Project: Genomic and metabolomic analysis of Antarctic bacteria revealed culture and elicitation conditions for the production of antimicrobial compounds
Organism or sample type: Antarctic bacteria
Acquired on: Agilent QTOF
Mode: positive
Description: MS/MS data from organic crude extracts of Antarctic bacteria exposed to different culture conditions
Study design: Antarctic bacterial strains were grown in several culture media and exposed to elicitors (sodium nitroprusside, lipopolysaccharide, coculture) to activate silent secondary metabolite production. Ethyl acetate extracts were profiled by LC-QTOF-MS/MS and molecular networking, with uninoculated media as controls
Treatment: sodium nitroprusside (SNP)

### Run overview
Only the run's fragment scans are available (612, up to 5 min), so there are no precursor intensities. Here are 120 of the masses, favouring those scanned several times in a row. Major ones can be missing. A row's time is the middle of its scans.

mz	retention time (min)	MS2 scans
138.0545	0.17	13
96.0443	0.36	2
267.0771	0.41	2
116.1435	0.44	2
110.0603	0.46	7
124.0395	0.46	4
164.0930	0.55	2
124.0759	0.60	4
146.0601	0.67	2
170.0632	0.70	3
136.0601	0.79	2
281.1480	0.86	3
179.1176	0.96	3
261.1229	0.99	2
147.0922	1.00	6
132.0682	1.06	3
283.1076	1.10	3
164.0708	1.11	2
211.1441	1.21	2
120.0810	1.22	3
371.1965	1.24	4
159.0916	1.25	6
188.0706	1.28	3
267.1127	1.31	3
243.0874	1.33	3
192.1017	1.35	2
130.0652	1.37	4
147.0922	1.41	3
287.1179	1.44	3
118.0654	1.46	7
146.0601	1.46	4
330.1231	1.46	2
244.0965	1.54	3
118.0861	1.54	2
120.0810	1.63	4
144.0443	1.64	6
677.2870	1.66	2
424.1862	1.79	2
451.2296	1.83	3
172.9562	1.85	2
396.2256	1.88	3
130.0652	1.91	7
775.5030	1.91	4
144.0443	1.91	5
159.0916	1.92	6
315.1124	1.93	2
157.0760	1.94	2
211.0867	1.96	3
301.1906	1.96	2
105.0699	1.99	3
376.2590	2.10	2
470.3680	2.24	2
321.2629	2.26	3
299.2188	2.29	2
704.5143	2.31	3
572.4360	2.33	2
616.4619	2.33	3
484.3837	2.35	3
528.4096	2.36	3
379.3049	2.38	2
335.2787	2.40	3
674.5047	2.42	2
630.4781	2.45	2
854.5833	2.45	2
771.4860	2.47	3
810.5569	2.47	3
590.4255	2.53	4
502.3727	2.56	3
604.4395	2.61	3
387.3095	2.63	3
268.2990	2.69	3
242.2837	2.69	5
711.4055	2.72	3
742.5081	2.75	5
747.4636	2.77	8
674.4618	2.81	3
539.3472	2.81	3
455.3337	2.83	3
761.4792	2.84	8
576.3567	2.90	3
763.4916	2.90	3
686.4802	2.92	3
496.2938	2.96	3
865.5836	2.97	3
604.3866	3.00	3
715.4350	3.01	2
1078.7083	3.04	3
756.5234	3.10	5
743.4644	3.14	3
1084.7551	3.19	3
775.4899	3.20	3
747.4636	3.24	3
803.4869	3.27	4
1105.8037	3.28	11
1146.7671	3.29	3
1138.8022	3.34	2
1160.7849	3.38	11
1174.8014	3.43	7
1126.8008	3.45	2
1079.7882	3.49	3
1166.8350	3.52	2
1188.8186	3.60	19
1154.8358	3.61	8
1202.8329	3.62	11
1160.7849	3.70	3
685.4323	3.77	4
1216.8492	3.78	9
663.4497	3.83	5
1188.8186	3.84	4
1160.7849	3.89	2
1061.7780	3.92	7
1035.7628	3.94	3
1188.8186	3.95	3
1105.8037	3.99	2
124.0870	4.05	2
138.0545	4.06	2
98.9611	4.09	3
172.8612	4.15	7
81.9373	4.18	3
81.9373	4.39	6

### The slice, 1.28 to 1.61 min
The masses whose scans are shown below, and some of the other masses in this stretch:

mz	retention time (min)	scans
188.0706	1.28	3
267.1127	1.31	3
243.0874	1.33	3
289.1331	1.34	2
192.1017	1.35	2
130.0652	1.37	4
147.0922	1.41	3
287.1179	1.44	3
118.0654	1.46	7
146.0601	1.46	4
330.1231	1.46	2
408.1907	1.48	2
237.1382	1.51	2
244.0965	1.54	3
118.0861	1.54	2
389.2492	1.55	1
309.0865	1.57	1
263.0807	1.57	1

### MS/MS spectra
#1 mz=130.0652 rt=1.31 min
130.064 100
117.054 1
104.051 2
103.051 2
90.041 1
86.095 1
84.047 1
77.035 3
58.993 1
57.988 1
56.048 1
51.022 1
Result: Ion formula probably C9H8N+.

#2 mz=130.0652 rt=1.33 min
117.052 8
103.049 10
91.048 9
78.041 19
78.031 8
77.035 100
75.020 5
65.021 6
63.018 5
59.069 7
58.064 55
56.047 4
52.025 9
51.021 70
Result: The ion is C9H8N+. A better scan would help confirm this.

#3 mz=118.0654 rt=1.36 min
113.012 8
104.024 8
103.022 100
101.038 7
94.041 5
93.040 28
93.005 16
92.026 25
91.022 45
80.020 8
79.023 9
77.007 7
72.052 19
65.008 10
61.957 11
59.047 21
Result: Ion formula probably C8H8N+. A better scan would help confirm this.

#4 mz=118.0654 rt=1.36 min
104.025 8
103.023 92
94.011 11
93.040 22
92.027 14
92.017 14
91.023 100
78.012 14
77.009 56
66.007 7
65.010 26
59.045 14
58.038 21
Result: The ion is C8H8N+. A better scan would help confirm this. Some main peaks are unassigned, so the spectrum may be mixed.

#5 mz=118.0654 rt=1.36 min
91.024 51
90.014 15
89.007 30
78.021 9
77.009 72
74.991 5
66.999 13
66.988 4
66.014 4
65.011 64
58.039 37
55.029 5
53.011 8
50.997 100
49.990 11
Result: The ion is C8H8N+. A better scan would help confirm this. Some main peaks are unassigned, so the spectrum may be mixed.

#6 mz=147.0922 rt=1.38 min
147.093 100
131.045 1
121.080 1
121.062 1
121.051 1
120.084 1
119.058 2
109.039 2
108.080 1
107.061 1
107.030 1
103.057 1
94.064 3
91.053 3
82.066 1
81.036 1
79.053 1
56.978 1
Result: Ion formula probably C9H11N2+. A better scan would help confirm this. Confidence 0.84.
Structure candidates for C9H10N2 [M+H]+, most likely first: Dimethylbenzimidazole, Cc1cc2nc[nH]c2cc1C 18% | Myosmine, c1cncc(C2=NCCC2)c1 3% | 1,3-Dimethylpyrrolo[1,2-a]pyrazine, Cc1cn2cccc2c(C)n1 3% | not listed 76%
Peak assignments: 147.093 precursor | 119.058 C7H7N2+ (loss of C2H4) | 108.080 C7H10N+ (loss of C2HN) | 107.061 C6H7N2+ (loss of C3H4) | 94.064 C6H8N+ (loss of C3H3N) | 91.053 C7H7+ (loss of C2H4N2) | 82.066 C5H8N+ (loss of C4H3N) | 79.053 C6H7+ (loss of C3H4N2)

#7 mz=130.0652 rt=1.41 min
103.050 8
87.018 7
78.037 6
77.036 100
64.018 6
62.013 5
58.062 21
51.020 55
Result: The ion is C9H8N+. A better scan would help confirm this. Some main peaks are unassigned, so the spectrum may be mixed.

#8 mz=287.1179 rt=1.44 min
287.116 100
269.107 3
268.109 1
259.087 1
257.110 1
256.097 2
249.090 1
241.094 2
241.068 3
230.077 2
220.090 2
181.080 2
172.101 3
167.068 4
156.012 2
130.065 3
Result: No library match. No confident formula. Neutral losses: H2O to 269.107, C2H4 to 259.087. Small ions: 130.065 C9H8N+.

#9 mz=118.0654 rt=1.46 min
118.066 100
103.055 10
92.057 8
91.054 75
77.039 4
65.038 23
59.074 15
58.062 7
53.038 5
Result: The ion is C8H8N+. Confidence 1.00. Class: Indoles and derivatives.
Peak assignments: 118.066 precursor | 91.054 C7H7+ (loss of HCN) | 77.039 C6H5+ (loss of C2H3N) | 65.038 C5H5+ (loss of C3H3N) | 53.038 C4H5+ (loss of C4H3N)

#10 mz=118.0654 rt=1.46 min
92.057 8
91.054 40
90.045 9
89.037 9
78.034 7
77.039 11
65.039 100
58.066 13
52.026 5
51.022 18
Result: The ion is C8H8N+. Confidence 1.00. Class: Indoles and derivatives.
Peak assignments: 91.054 C7H7+ (loss of HCN) | 89.037 C7H5+ (loss of CH3N) | 78.034 C5H4N+ (loss of C3H4) | 77.039 C6H5+ (loss of C2H3N) | 65.039 C5H5+ (loss of C3H3N) | 51.022 C4H3+ (loss of C4H5N)

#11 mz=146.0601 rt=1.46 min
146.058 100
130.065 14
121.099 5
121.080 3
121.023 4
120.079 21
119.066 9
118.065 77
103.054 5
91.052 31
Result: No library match. No confident formula. Neutral losses: CO to 118.065. Small ions: 130.065 C9H8N+, 118.065 C8H8N+, 103.054 C8H7+.

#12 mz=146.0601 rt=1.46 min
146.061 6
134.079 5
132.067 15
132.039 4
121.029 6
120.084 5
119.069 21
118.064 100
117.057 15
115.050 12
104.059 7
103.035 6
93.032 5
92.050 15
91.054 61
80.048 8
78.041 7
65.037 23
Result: The ion is C9H8NO+. Confidence 0.99.
Peak assignments: 118.064 C8H8N+ (loss of CO) | 93.032 C6H5O+ (loss of C3H3N) | 92.050 C6H6N+ (loss of C3H2O) | 91.054 C7H7+ (loss of C2HNO) | 80.048 C5H6N+ (loss of C4H2O) | 65.037 C5H5+ (loss of C4H3NO)

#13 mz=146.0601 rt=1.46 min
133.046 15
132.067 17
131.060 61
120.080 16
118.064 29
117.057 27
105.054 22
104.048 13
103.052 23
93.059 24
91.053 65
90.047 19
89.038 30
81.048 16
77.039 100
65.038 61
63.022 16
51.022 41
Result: The ion is C9H8NO+. Confidence 0.99.
Peak assignments: 118.064 C8H8N+ (loss of CO) | 104.048 C7H6N+ (loss of C2H2O) | 91.053 C7H7+ (loss of C2HNO) | 89.038 C7H5+ (loss of C2H3NO) | 77.039 C6H5+ (loss of C3H3NO) | 65.038 C5H5+ (loss of C4H3NO) | 63.022 C5H3+ (loss of C4H5NO) | 51.022 C4H3+ (loss of C5H5NO)

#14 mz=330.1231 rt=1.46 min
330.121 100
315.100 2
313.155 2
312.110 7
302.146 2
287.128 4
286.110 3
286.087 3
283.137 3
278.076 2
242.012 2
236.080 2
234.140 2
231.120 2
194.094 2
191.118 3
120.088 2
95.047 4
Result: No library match. Candidate ion formulas, none certain: C17H17FN3O3+, score 0.87. The first would be C17H16FN3O3 as [M+H]+. Under C17H17FN3O3+: fragments: 312.110 C17H15FN3O2+, 286.087 C16H13FNO3+, 191.118 C11H15N2O+.

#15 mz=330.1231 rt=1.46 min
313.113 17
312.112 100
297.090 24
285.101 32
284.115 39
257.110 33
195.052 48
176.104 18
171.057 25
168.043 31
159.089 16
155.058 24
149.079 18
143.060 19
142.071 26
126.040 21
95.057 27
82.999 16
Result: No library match. No confident formula. Neutral losses: H2O to 312.112, CH3NO to 285.101.

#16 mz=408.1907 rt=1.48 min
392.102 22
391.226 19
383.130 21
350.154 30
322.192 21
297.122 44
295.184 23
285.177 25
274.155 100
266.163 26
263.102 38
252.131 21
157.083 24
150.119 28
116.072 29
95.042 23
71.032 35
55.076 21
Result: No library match. No confident formula. Neutral losses: C3H2O3 to 322.192. Small ions: 116.072 C5H10NO2+.

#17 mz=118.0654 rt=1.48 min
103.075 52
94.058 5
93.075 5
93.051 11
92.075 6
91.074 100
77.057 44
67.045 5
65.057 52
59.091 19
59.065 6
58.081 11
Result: The ion is C8H8N+. A better scan would help confirm this. Some main peaks are unassigned, so the spectrum may be mixed.

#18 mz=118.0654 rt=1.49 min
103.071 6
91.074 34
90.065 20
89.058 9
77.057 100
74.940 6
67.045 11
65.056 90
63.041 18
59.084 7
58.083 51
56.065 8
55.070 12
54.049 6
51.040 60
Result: The ion is C8H8N+. A better scan would help confirm this. Some main peaks are unassigned, so the spectrum may be mixed.

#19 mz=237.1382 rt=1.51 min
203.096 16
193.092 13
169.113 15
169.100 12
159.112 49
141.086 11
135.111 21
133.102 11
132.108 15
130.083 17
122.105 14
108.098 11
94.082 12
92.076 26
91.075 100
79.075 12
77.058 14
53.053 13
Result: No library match. No confident formula. Small ions: 135.111 C5H15N2O2+.

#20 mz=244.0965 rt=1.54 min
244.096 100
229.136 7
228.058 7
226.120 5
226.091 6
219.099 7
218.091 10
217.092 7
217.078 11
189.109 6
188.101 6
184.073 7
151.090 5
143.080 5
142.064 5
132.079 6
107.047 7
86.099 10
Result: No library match. No confident formula.

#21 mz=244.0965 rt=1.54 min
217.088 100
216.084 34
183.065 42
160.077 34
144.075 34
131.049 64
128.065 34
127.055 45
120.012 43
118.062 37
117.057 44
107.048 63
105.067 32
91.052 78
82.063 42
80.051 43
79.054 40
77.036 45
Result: Ion formula probably C14H14NO3+.

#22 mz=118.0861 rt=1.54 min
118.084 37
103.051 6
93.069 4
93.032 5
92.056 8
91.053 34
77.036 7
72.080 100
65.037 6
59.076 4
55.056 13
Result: The ion is C5H12NO2+. Confidence 1.00. Class: Carboxylic acids and derivatives.
Peak assignments: 118.084 precursor | 72.080 C4H10N+ (loss of CH2O2) | 65.037 C5H5+ (loss of 2 H2O + NH3)

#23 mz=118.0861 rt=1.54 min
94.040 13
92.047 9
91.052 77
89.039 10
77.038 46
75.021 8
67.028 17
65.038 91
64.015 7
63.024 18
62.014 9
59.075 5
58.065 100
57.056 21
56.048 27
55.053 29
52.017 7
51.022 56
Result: The ion is C5H12NO2+. Confidence 1.00.
Peak assignments: 65.038 C5H5+ (loss of 2 H2O + NH3) | 58.065 C3H8N+ (loss of C2H4O2) | 56.048 C3H6N+ (loss of C2H6O2) | 55.053 C4H7+ (loss of CH5NO2) | 52.017 C3H2N+ | 51.022 C4H3+

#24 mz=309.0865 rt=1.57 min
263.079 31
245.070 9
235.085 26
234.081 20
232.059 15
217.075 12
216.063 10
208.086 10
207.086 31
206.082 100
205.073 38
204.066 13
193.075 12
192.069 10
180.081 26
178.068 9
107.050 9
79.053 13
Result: C17H13N2O4+; most likely C17H12N2O4 as [M+H]+. No structure assigned.

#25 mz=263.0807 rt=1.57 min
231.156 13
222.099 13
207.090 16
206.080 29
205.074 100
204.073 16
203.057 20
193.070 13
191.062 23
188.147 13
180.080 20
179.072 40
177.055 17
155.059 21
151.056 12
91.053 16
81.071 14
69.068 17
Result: Ion formula probably C16H11N2O2+.

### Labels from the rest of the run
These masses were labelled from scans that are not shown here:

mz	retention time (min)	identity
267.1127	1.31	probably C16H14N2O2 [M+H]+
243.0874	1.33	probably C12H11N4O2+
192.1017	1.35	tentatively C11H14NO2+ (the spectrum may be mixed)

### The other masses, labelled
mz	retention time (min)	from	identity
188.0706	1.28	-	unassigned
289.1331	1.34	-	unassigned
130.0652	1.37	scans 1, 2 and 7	tentatively C9H8N+
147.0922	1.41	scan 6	tentatively C9H11N2+
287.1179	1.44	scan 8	unassigned
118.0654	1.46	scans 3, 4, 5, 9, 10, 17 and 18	tentatively C8H8N+
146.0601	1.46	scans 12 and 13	C9H8NO+
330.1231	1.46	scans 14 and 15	unassigned
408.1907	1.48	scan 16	unassigned
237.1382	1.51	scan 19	unassigned
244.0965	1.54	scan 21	tentatively C14H14NO3+
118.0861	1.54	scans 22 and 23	C5H12NO2+
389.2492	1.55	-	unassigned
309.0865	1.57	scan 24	probably C17H12N2O4 [M+H]+
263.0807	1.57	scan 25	tentatively C16H11N2O2+